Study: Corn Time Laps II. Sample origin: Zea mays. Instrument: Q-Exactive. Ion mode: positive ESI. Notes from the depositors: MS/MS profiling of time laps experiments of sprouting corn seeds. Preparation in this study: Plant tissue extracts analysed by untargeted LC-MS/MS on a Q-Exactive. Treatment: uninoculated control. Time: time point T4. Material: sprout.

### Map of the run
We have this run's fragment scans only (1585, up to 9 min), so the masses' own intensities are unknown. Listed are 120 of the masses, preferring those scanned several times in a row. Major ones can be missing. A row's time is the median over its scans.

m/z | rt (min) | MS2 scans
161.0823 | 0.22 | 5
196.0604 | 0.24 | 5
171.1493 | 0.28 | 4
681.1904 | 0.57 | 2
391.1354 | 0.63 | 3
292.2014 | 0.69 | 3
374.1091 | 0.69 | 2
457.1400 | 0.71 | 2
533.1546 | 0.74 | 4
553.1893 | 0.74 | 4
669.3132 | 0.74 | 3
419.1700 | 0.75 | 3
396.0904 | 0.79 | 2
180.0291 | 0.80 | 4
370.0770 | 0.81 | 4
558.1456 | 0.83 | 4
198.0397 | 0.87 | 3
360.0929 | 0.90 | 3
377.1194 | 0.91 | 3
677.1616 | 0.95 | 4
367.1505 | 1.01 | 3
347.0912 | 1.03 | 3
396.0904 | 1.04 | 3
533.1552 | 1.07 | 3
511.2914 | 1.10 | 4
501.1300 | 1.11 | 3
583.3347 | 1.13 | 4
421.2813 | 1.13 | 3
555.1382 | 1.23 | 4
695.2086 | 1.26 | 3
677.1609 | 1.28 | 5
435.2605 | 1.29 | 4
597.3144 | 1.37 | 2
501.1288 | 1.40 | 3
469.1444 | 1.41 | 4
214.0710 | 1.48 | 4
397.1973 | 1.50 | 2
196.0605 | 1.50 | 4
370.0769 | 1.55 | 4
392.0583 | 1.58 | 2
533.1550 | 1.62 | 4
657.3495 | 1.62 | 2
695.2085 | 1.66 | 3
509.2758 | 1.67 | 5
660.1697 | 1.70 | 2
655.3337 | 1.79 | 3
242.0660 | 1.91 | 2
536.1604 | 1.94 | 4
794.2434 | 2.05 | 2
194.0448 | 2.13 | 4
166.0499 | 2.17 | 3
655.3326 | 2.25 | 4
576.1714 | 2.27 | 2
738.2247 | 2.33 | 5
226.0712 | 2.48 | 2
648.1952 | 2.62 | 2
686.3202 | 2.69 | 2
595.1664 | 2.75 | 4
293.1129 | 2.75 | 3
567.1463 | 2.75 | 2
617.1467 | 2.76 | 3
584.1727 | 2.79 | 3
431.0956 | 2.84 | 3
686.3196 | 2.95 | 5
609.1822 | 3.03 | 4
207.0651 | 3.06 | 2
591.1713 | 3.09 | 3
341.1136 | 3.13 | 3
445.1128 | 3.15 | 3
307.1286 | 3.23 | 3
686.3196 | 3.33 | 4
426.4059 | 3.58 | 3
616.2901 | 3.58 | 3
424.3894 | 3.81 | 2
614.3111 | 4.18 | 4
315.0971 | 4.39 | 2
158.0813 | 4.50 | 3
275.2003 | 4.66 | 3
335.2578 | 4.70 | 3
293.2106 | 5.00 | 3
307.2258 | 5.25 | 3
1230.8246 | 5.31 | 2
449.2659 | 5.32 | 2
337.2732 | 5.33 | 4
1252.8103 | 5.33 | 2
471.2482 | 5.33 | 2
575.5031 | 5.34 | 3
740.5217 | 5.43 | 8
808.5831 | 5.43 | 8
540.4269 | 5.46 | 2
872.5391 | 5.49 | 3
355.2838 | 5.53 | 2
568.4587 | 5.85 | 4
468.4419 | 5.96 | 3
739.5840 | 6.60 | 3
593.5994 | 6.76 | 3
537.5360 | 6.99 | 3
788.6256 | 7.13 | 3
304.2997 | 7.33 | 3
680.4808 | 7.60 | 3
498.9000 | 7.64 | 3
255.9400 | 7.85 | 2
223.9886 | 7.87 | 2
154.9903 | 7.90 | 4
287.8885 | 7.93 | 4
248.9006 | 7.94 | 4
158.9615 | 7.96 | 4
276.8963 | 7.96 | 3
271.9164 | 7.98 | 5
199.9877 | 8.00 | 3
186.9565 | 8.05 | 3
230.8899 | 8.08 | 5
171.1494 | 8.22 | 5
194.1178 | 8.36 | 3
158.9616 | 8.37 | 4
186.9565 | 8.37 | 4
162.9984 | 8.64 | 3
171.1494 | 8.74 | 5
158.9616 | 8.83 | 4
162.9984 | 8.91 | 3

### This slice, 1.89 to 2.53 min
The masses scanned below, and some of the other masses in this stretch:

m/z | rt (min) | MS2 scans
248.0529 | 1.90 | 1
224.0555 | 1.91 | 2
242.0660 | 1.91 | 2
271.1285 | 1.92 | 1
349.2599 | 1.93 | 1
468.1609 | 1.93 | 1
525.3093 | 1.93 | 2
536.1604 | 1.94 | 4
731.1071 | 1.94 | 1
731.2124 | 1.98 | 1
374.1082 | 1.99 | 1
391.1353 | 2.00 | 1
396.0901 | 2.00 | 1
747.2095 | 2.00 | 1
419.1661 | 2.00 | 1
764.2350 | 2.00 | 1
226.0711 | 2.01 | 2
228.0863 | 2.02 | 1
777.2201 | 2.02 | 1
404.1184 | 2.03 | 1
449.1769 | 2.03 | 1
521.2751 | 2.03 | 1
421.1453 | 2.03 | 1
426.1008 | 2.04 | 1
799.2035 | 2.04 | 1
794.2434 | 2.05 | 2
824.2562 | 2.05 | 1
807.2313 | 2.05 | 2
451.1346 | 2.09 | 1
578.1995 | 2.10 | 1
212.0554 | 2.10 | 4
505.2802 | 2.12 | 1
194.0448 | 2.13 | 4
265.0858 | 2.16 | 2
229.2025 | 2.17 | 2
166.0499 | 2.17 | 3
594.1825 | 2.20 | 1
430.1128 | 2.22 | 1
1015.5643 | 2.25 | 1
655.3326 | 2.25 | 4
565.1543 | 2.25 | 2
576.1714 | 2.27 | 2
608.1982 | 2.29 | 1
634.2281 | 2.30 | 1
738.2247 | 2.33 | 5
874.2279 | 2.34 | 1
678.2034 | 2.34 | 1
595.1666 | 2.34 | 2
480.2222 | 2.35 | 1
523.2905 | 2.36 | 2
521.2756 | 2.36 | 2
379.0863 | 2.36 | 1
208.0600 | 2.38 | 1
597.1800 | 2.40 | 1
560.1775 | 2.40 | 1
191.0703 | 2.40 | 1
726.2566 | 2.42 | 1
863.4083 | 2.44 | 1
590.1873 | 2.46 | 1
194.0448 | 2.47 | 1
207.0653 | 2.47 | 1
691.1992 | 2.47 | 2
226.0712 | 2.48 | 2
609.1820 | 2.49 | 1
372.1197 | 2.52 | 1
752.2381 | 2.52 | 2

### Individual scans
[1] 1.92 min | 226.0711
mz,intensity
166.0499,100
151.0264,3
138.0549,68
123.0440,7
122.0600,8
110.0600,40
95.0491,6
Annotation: Ion formula C10H12NO5+; adduct and structure open.
Assigned peaks: m/z 166.0499 C8H8NO3+ (loss of C2H4O2) | m/z 138.0549 C7H8NO2+ (loss of C3H4O3) | m/z 123.0440 C7H7O2+ (loss of C3H5NO3) | m/z 122.0600 C7H8NO+ (loss of C3H4O4) | m/z 110.0600 C6H8NO+ (loss of C4H4O4) | m/z 95.0491 C6H7O+ (loss of C4H5NO4)

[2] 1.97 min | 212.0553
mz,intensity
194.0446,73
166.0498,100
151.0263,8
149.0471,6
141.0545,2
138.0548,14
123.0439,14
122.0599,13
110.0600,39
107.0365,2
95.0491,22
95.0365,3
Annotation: Ion formula C9H10NO5+; adduct and structure open. Likely class: Benzoxazines.
Assigned peaks: m/z 194.0446 C9H8NO4+ (loss of H2O) | m/z 166.0498 C8H8NO3+ (loss of CH2O2) | m/z 138.0548 C7H8NO2+ (loss of C2H2O3) | m/z 123.0439 C7H7O2+ (loss of C2H3NO3) | m/z 122.0599 C7H8NO+ (loss of C2H2O4) | m/z 110.0600 C6H8NO+ (loss of C3H2O4) | m/z 95.0491 C6H7O+ (loss of C3H3NO4)

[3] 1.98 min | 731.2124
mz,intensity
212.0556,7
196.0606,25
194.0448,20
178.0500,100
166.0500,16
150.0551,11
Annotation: Formula candidates: C23H44N2O22P+ 0.49; C25H39N4O21+ 0.48.

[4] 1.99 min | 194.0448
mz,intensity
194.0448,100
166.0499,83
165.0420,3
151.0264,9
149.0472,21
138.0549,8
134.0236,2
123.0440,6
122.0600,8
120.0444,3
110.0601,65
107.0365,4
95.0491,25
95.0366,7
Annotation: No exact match. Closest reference: Coixol, COc1ccc2[nH]c(=O)oc2c1 ([M+H]+ 166.0499), shifted by +27.9949 (+CO). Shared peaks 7, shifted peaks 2. That gives C9H7NO4 ([M+H]+). The link is tentative.
Assigned peaks: m/z 194.0448 C9H8NO4+ (precursor) | m/z 166.0499 C8H8NO3+ (loss of CO) | m/z 151.0264 C7H5NO3+• | m/z 138.0549 C7H8NO2+ (loss of C2O2) | m/z 134.0236 C7H4NO2+ (loss of C2H4O2) | m/z 123.0440 C7H7O2+ (loss of C2HNO2) | m/z 122.0600 C7H8NO+ (loss of C2O3) | m/z 110.0601 C6H8NO+ (loss of C3O3) | m/z 95.0491 C6H7O+ (loss of C3HNO3)

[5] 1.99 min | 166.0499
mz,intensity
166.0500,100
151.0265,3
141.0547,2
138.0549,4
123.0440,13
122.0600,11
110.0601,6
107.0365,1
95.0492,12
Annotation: C8H7NO3, [M+H]+: Coixol or an isomer (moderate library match). COc1ccc2[nH]c(=O)oc2c1. Belongs to Organoheterocyclic compounds > Benzoxazoles.
Assigned peaks: m/z 166.0500 C8H8NO3+ (precursor) | m/z 151.0265 C7H5NO3+• | m/z 138.0549 C7H8NO2+ (loss of CO) | m/z 123.0440 C7H7O2+ (loss of HNCO) | m/z 122.0600 C7H8NO+ (loss of CO2) | m/z 110.0601 C6H8NO+ (loss of C2O2) | m/z 95.0492 C6H7O+ (loss of C2HNO2)

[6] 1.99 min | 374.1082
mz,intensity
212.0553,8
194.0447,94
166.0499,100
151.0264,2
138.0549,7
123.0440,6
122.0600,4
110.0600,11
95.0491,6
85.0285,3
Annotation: Level 3: C15H19NO10 | [M+H]+ | DIMBOA + O-Hex or isomer | COc1ccc2c(c1)OC(OC1OC(CO)C(O)C(O)C1O)C(=O)N2O. Belongs to Organic oxygen compounds / Organooxygen compounds.
Assigned peaks: m/z 212.0553 C9H10NO5+ (loss of C6H10O5) | m/z 194.0447 C9H8NO4+ (loss of C6H12O6) | m/z 166.0499 C8H8NO3+ | m/z 138.0549 C7H8NO2+ | m/z 122.0600 C7H8NO+ | m/z 110.0600 C6H8NO+ | m/z 95.0491 C6H7O+ | m/z 85.0285 C4H5O2+

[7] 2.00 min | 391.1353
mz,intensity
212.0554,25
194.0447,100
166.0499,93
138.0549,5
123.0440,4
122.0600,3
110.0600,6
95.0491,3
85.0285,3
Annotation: Appears at about the same time as scan 6, and the two masses fit one molecule, C15H19NO10, as [M+H]+ there and [M+NH4]+ here. DIMBOA + O-Hex, COc1ccc2c(c1)OC(OC1OC(CO)C(O)C(O)C1O)C(=O)N2O or a close isomer (C15H19NO10, [M+NH4]+). Likely class: Organooxygen compounds.
Assigned peaks: m/z 212.0554 C9H10NO5+ (loss of C6H13NO5) | m/z 194.0447 C9H8NO4+ (loss of C6H15NO6) | m/z 166.0499 C8H8NO3+ | m/z 138.0549 C7H8NO2+ | m/z 123.0440 C7H7O2+ | m/z 110.0600 C6H8NO+

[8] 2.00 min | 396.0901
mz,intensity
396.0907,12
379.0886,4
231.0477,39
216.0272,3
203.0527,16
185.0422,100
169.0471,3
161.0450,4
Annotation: Elutes with scan 7, and the two masses fit one molecule, C15H19NO10, as [M+NH4]+ there and [M+Na]+ here. [M+Na]+ of C15H19NO10; probably DIMBOA + O-Hex, COc1ccc2c(c1)OC(OC1OC(CO)C(O)C(O)C1O)C(=O)N2O or a near isomer.
Assigned peaks: m/z 396.0907 C15H19NNaO10+ (precursor) | m/z 231.0477 C7H12NaO7+ (loss of C8H7NO3) | m/z 203.0527 C6H12NaO6+ (loss of C9H7NO4) | m/z 185.0422 C6H10NaO5+

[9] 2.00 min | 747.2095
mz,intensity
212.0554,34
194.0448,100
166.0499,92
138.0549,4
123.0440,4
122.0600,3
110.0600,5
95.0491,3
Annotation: Elutes with scan 7, and together they fit one molecule, C15H19NO10, as [M+NH4]+ there and [2M+H]+ here. That would make the ion C30H39N2O20+.
Assigned peaks: m/z 212.0554 C9H10NO5+ | m/z 194.0448 C9H8NO4+ | m/z 166.0499 C8H8NO3+ | m/z 138.0549 C7H8NO2+ | m/z 110.0600 C6H8NO+

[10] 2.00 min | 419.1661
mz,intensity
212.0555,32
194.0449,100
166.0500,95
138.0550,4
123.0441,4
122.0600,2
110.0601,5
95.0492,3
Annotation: Likely formula C17H23NO10 ([M+NH4]+, ion C17H27N2O10+).
Assigned peaks: m/z 212.0555 C9H10NO5+ | m/z 194.0449 C9H8NO4+ | m/z 166.0500 C8H8NO3+ | m/z 138.0550 C7H8NO2+ | m/z 110.0601 C6H8NO+

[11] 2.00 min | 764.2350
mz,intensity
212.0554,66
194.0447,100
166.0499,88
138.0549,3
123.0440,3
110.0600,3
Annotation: Appears at about the same time as scan 7, and the two masses fit one molecule, C15H19NO10, as [M+NH4]+ there and [2M+NH4]+ here. Tentatively DIMBOA + O-Hex, COc1ccc2c(c1)OC(OC1OC(CO)C(O)C(O)C1O)C(=O)N2O or a related isomer (C15H19NO10, [2M+NH4]+). This ion alone may not settle the call.
Assigned peaks: m/z 212.0554 C9H10NO5+ | m/z 194.0447 C9H8NO4+ | m/z 166.0499 C8H8NO3+

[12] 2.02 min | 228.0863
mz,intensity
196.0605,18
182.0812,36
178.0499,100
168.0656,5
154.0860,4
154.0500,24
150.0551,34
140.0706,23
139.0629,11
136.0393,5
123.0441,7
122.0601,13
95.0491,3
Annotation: Likely formula C10H13NO5 ([M+H]+, ion C10H14NO5+).
Assigned peaks: m/z 196.0605 C9H10NO4+ (loss of CH4O) | m/z 182.0812 C9H12NO3+ (loss of CH2O2) | m/z 178.0499 C9H8NO3+ | m/z 168.0656 C8H10NO3+ (loss of C2H4O2) | m/z 154.0860 C8H12NO2+ (loss of C2H2O3) | m/z 154.0500 C7H8NO3+ (loss of C3H6O2) | m/z 150.0551 C8H8NO2+ (loss of C2H6O3) | m/z 140.0706 C7H10NO2+ (loss of C3H4O3) | m/z 139.0629 C7H9NO2+• | m/z 136.0393 C7H6NO2+ (loss of C3H8O3) | m/z 123.0441 C7H7O2+ (loss of C3H7NO3) | m/z 122.0601 C7H8NO+ (loss of C3H6O4)

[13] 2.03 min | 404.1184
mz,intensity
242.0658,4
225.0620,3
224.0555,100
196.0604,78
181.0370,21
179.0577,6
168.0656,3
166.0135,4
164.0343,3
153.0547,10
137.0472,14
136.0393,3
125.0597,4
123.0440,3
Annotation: Tentatively COc1ccc2c(c1OC)OC(OC1OC(CO)C(O)C(O)C1O)C(=O)N2O or a related isomer (C16H21NO11, [M+H]+). Likely class: Organooxygen compounds.
Assigned peaks: m/z 224.0555 C10H10NO5+ (loss of C6H12O6) | m/z 196.0604 C9H10NO4+ | m/z 181.0370 C8H7NO4+• | m/z 153.0547 C8H9O3+ | m/z 137.0472 C7H7NO2+•

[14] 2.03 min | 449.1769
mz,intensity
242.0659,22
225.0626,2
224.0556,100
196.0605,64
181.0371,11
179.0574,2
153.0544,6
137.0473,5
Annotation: Likely formula C18H25NO11 ([M+NH4]+, ion C18H29N2O11+).
Assigned peaks: m/z 242.0659 C10H12NO6+ | m/z 224.0556 C10H10NO5+ | m/z 196.0605 C9H10NO4+ | m/z 181.0371 C8H7NO4+• | m/z 153.0544 C8H9O3+

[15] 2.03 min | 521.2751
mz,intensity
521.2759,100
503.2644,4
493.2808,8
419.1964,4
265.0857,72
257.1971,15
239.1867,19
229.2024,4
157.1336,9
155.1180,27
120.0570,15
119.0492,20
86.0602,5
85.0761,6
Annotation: Tentative composition C29H37N4O5+.
Assigned peaks: m/z 521.2759 C29H37N4O5+ (precursor) | m/z 503.2644 C29H35N4O4+ (loss of H2O) | m/z 493.2808 C28H37N4O4+ (loss of CO) | m/z 419.1964 C25H27N2O4+ (loss of C4H10N2O) | m/z 265.0857 C17H13O3+ | m/z 257.1971 C12H25N4O2+ | m/z 239.1867 C12H23N4O+ | m/z 229.2024 C11H25N4O+ | m/z 157.1336 C8H17N2O+ | m/z 155.1180 C8H15N2O+ | m/z 120.0570 C8H8O+• | m/z 119.0492 C8H7O+ | m/z 86.0602 C4H8NO+ | m/z 85.0761 C4H9N2+

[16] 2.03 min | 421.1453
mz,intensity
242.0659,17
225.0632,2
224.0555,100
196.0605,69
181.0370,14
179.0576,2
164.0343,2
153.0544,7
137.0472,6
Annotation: Appears at about the same time as scan 13, and the two masses fit one molecule, C16H21NO11, as [M+H]+ there and [M+NH4]+ here. [M+NH4]+ of C16H21NO11; probably COc1ccc2c(c1OC)OC(OC1OC(CO)C(O)C(O)C1O)C(=O)N2O or a near isomer. Likely class: Organooxygen compounds.
Assigned peaks: m/z 242.0659 C10H12NO6+ (loss of C6H13NO5) | m/z 224.0555 C10H10NO5+ (loss of C6H15NO6) | m/z 196.0605 C9H10NO4+ | m/z 181.0370 C8H7NO4+• | m/z 153.0544 C8H9O3+

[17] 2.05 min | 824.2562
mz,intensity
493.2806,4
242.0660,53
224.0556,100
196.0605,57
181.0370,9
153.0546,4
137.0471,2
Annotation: Elutes with scan 16, and together they fit one molecule, C16H21NO11, as [M+NH4]+ there and [2M+NH4]+ here. That would make the ion C32H46N3O22+.
Assigned peaks: m/z 493.2806 C27H41O8+ | m/z 242.0660 C10H12NO6+ | m/z 224.0556 C10H10NO5+ | m/z 196.0605 C9H10NO4+ | m/z 153.0546 C8H9O3+

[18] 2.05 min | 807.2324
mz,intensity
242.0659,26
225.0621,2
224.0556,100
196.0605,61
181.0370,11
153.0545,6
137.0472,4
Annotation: Elutes with scan 16, and the two masses fit one molecule, C16H21NO11, as [M+NH4]+ there and [2M+H]+ here. The ion is then C32H43N2O22+.
Assigned peaks: m/z 242.0659 C10H12NO6+ | m/z 224.0556 C10H10NO5+ | m/z 196.0605 C9H10NO4+ | m/z 181.0370 C8H7NO4+• | m/z 153.0545 C8H9O3+

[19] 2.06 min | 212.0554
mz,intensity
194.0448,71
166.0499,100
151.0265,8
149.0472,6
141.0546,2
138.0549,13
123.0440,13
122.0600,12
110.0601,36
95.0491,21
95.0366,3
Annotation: Ion formula C9H10NO5+; adduct and structure open. Likely class: Benzoxazines.
Assigned peaks: m/z 194.0448 C9H8NO4+ (loss of H2O) | m/z 166.0499 C8H8NO3+ (loss of CH2O2) | m/z 138.0549 C7H8NO2+ (loss of C2H2O3) | m/z 123.0440 C7H7O2+ (loss of C2H3NO3) | m/z 122.0600 C7H8NO+ (loss of C2H2O4) | m/z 110.0601 C6H8NO+ (loss of C3H2O4) | m/z 95.0491 C6H7O+ (loss of C3H3NO4)

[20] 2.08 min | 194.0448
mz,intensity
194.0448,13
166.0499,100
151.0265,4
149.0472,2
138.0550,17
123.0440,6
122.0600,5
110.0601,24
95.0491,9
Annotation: Ion formula C9H8NO4+; adduct and structure open.
Assigned peaks: m/z 194.0448 C9H8NO4+ (precursor) | m/z 166.0499 C8H8NO3+ (loss of CO) | m/z 138.0550 C7H8NO2+ (loss of C2O2) | m/z 123.0440 C7H7O2+ (loss of C2HNO2) | m/z 122.0600 C7H8NO+ (loss of C2O3) | m/z 110.0601 C6H8NO+ (loss of C3O3) | m/z 95.0491 C6H7O+ (loss of C3HNO3)

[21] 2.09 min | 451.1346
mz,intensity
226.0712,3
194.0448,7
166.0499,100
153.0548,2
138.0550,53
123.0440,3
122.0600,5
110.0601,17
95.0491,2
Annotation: Tentative composition C20H23N2O10+.
Assigned peaks: m/z 194.0448 C9H8NO4+ | m/z 166.0499 C8H8NO3+ | m/z 138.0550 C7H8NO2+ | m/z 122.0600 C7H8NO+ | m/z 110.0601 C6H8NO+

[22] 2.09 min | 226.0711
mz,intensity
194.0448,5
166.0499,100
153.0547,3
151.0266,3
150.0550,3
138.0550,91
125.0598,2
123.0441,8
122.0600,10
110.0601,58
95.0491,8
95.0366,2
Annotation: C10H11NO5, [M+H]+: HDMBOA or an isomer (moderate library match). COc1ccc2c(c1)OC(O)C(=O)N2OC. Compound class: Benzoxazines.
Assigned peaks: m/z 166.0499 C8H8NO3+ (loss of C2H4O2) | m/z 150.0550 C8H8NO2+ (loss of C2H4O3) | m/z 138.0550 C7H8NO2+ (loss of C3H4O3) | m/z 122.0600 C7H8NO+ (loss of C3H4O4) | m/z 110.0601 C6H8NO+ (loss of C4H4O4)

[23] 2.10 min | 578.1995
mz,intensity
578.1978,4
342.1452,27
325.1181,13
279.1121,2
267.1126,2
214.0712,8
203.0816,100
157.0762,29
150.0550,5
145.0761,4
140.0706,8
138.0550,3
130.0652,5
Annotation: Fragments with one fitting formula: 157.0762 C10H9N2+, 140.0706 C7H10NO2+, 130.0652 C9H8N+.

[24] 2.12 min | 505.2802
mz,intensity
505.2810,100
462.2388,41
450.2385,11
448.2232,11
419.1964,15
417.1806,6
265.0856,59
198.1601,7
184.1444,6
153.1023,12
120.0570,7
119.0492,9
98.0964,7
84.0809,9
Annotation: Tentative composition C29H37N4O4+.
Assigned peaks: m/z 505.2810 C29H37N4O4+ (precursor) | m/z 462.2388 C27H32N3O4+ (loss of C2H5N) | m/z 450.2385 C26H32N3O4+ (loss of C3H5N) | m/z 448.2232 C26H30N3O4+ (loss of C3H7N) | m/z 419.1964 C25H27N2O4+ (loss of C4H10N2) | m/z 417.1806 C25H25N2O4+ (loss of C4H12N2) | m/z 265.0856 C17H13O3+ | m/z 198.1601 C10H20N3O+ | m/z 184.1444 C9H18N3O+ | m/z 153.1023 C8H13N2O+ | m/z 120.0570 C8H8O+• | m/z 119.0492 C8H7O+ | m/z 98.0964 C6H12N+ | m/z 84.0809 C5H10N+

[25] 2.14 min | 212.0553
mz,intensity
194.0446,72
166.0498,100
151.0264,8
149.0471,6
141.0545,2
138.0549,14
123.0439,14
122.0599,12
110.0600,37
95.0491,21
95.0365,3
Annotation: Likely DIMBOA, COc1ccc2c(c1)OC(O)C(=O)N2O (C9H9NO5, [M+H]+). Likely class: Benzoxazines.
Candidates for C9H9NO5 [M+H]+, with the chance of each: 80% DIMBOA, COc1ccc2c(c1)OC(O)C(=O)N2O | 20% something else
Assigned peaks: m/z 194.0446 C9H8NO4+ (loss of H2O) | m/z 166.0498 C8H8NO3+ (loss of CH2O2) | m/z 138.0549 C7H8NO2+ (loss of C2H2O3) | m/z 123.0439 C7H7O2+ (loss of C2H3NO3) | m/z 122.0599 C7H8NO+ (loss of C2H2O4) | m/z 110.0600 C6H8NO+ (loss of C3H2O4) | m/z 95.0491 C6H7O+ (loss of C3H3NO4)

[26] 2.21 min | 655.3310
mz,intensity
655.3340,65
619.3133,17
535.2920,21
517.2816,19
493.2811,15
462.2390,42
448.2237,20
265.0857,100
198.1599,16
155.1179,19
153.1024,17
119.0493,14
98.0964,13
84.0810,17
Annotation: Tentative composition C34H47N4O9+.
Assigned peaks: m/z 655.3340 C34H47N4O9+ (precursor) | m/z 619.3133 C34H43N4O7+ (loss of 2 H2O) | m/z 493.2811 C28H37N4O4+ (loss of C6H10O5) | m/z 462.2390 C27H32N3O4+ (loss of C7H15NO5) | m/z 448.2237 C26H30N3O4+ | m/z 265.0857 C17H13O3+ | m/z 198.1599 C10H20N3O+ | m/z 155.1179 C8H15N2O+ | m/z 153.1024 C8H13N2O+ | m/z 119.0493 C8H7O+ | m/z 98.0964 C6H12N+ | m/z 84.0810 C5H10N+

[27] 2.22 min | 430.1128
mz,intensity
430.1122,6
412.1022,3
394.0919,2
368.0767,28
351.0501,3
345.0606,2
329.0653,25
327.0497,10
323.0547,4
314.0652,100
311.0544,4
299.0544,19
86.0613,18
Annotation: Likely formula C21H19NO9 ([M+H]+, ion C21H20NO9+).
Assigned peaks: m/z 430.1122 C21H20NO9+ (precursor) | m/z 368.0767 C19H14NO7+ (loss of C2H6O2) | m/z 329.0653 C17H13O7+ (loss of C4H7NO2) | m/z 327.0497 C17H11O7+ (loss of C4H9NO2) | m/z 314.0652 C16H12NO6+ (loss of C5H8O3) | m/z 311.0544 C17H11O6+ (loss of C4H9NO3) | m/z 299.0544 C16H11O6+ (loss of C5H9NO3)

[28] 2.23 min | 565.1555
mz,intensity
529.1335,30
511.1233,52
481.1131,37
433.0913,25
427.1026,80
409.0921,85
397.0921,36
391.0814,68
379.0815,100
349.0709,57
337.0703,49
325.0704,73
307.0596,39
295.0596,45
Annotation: Ion formula C26H29O14+; adduct and structure open. Likely class: Flavonoids.
Assigned peaks: m/z 529.1335 C26H25O12+ (loss of 2 H2O) | m/z 511.1233 C26H23O11+ (loss of 3 H2O) | m/z 481.1131 C25H21O10+ | m/z 433.0913 C24H17O8+ | m/z 427.1026 C22H19O9+ (loss of C4H10O5) | m/z 397.0921 C21H17O8+ (loss of C5H12O6) | m/z 337.0703 C19H13O6+ | m/z 325.0704 C18H13O6+ | m/z 307.0596 C18H11O5+ | m/z 295.0596 C17H11O5+

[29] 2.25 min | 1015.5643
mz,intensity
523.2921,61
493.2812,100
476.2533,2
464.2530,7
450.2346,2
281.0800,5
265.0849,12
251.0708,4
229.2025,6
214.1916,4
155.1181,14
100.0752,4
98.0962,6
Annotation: Fragments with one fitting formula: 155.1181 C8H15N2O+, 98.0962 C6H12N+.

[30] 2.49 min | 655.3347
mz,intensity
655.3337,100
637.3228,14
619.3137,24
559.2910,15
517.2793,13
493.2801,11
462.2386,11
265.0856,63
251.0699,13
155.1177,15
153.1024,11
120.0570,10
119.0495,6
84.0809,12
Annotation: Likely formula C34H46N4O9 ([M+H]+, ion C34H47N4O9+).
Assigned peaks: m/z 655.3337 C34H47N4O9+ (precursor) | m/z 637.3228 C34H45N4O8+ (loss of H2O) | m/z 619.3137 C34H43N4O7+ (loss of 2 H2O) | m/z 462.2386 C27H32N3O4+ (loss of C7H15NO5) | m/z 265.0856 C17H13O3+ | m/z 251.0699 C16H11O3+ | m/z 155.1177 C8H15N2O+ | m/z 153.1024 C8H13N2O+ | m/z 120.0570 C8H8O+• | m/z 119.0495 C8H7O+ | m/z 84.0809 C5H10N+

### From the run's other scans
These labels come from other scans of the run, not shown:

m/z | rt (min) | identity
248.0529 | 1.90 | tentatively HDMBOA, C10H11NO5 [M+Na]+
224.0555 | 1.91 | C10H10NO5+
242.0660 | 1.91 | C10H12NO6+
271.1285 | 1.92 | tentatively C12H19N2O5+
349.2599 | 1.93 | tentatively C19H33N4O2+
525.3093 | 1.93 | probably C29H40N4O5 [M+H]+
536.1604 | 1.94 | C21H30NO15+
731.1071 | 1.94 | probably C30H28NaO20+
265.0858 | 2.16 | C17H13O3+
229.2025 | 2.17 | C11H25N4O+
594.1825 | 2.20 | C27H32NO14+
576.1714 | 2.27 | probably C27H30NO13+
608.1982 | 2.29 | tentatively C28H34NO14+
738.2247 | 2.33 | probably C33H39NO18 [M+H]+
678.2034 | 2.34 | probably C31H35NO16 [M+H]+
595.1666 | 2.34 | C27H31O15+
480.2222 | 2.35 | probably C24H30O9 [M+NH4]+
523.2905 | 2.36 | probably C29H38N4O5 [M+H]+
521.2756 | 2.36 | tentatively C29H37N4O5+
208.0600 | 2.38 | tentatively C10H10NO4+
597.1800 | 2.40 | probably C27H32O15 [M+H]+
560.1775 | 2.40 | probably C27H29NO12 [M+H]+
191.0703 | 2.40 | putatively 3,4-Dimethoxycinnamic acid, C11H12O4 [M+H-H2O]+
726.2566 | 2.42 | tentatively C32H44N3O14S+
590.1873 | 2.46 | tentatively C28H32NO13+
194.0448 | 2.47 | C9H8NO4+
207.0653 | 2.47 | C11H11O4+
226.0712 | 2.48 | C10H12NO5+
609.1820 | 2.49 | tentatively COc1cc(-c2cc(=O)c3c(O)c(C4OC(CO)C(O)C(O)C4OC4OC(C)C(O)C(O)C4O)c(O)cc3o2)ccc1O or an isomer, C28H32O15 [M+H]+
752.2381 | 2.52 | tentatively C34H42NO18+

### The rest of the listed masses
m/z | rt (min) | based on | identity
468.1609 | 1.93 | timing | probably [2M+NH4]+ of the molecule that gives 226.0711 (tentatively HDMBOA or an isomer)
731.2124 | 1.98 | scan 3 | unassigned
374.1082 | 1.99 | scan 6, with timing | probably [M+H]+ of the molecule that gives 391.1353 (DIMBOA + O-Hex or an isomer)
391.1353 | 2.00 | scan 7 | DIMBOA + O-Hex or an isomer, C15H19NO10 [M+NH4]+
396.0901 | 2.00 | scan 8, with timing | probably [M+Na]+ of the molecule that gives 391.1353 (DIMBOA + O-Hex or an isomer)
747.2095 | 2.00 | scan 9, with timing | probably [2M+H]+ of the molecule that gives 391.1353 (DIMBOA + O-Hex or an isomer)
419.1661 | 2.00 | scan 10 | probably C17H23NO10 [M+NH4]+
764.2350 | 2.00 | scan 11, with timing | probably [2M+NH4]+ of the molecule that gives 391.1353 (DIMBOA + O-Hex or an isomer)
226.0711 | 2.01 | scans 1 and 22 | tentatively HDMBOA or an isomer, C10H11NO5 [M+H]+
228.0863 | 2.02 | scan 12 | probably C10H13NO5 [M+H]+
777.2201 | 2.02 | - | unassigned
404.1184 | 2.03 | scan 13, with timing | probably [M+H]+ of the molecule that gives 421.1453 (C16H21NO11)
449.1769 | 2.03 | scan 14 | probably C18H25NO11 [M+NH4]+
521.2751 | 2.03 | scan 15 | tentatively C29H37N4O5+
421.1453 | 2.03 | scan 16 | likely COc1ccc2c(c1OC)OC(OC1OC(CO)C(O)C(O)C1O)C(=O)N2O or an isomer, C16H21NO11 [M+NH4]+
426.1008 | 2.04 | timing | probably [M+Na]+ of the molecule that gives 421.1453 (C16H21NO11)
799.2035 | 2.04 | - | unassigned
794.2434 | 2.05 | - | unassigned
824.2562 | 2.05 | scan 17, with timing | probably [2M+NH4]+ of the molecule that gives 421.1453 (C16H21NO11)
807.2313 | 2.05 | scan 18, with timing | probably [2M+H]+ of the molecule that gives 421.1453 (C16H21NO11)
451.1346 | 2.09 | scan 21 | tentatively C20H23N2O10+
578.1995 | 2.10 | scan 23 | unassigned
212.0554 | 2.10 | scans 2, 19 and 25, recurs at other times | likely DIMBOA, C9H9NO5 [M+H]+ (perhaps background, or a peak's tail)
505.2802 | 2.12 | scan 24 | tentatively C29H37N4O4+
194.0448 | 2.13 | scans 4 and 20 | probably C9H7NO4 [M+H]+
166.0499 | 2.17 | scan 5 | tentatively Coixol or an isomer, C8H7NO3 [M+H]+
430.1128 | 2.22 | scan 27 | probably C21H19NO9 [M+H]+
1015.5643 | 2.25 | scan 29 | unassigned
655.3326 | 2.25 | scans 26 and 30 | probably C34H46N4O9 [M+H]+
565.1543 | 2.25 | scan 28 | C26H29O14+
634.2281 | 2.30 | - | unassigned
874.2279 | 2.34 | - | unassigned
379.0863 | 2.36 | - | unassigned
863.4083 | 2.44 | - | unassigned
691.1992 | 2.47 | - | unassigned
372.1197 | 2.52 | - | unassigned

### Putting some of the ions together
- At 2.00 min, 5 masses probably come from one molecule, DIMBOA + O-Hex or an isomer (C15H19NO10): 391.1353 [M+NH4]+, 374.1082 [M+H]+, 396.0901 [M+Na]+, 747.2095 [2M+H]+ and 764.2350 [2M+NH4]+.
- At 2.01 min, 2 masses probably come from one molecule, tentatively HDMBOA or an isomer (C10H11NO5): 226.0711 [M+H]+ and 468.1609 [2M+NH4]+.
- At 2.03 min, 5 masses probably come from one molecule, likely COc1ccc2c(c1OC)OC(OC1OC(CO)C(O)C(O)C1O)C(=O)N2O or an isomer (C16H21NO11): 421.1453 [M+NH4]+, 404.1184 [M+H]+, 426.1008 [M+Na]+, 807.2313 [2M+H]+ and 824.2562 [2M+NH4]+.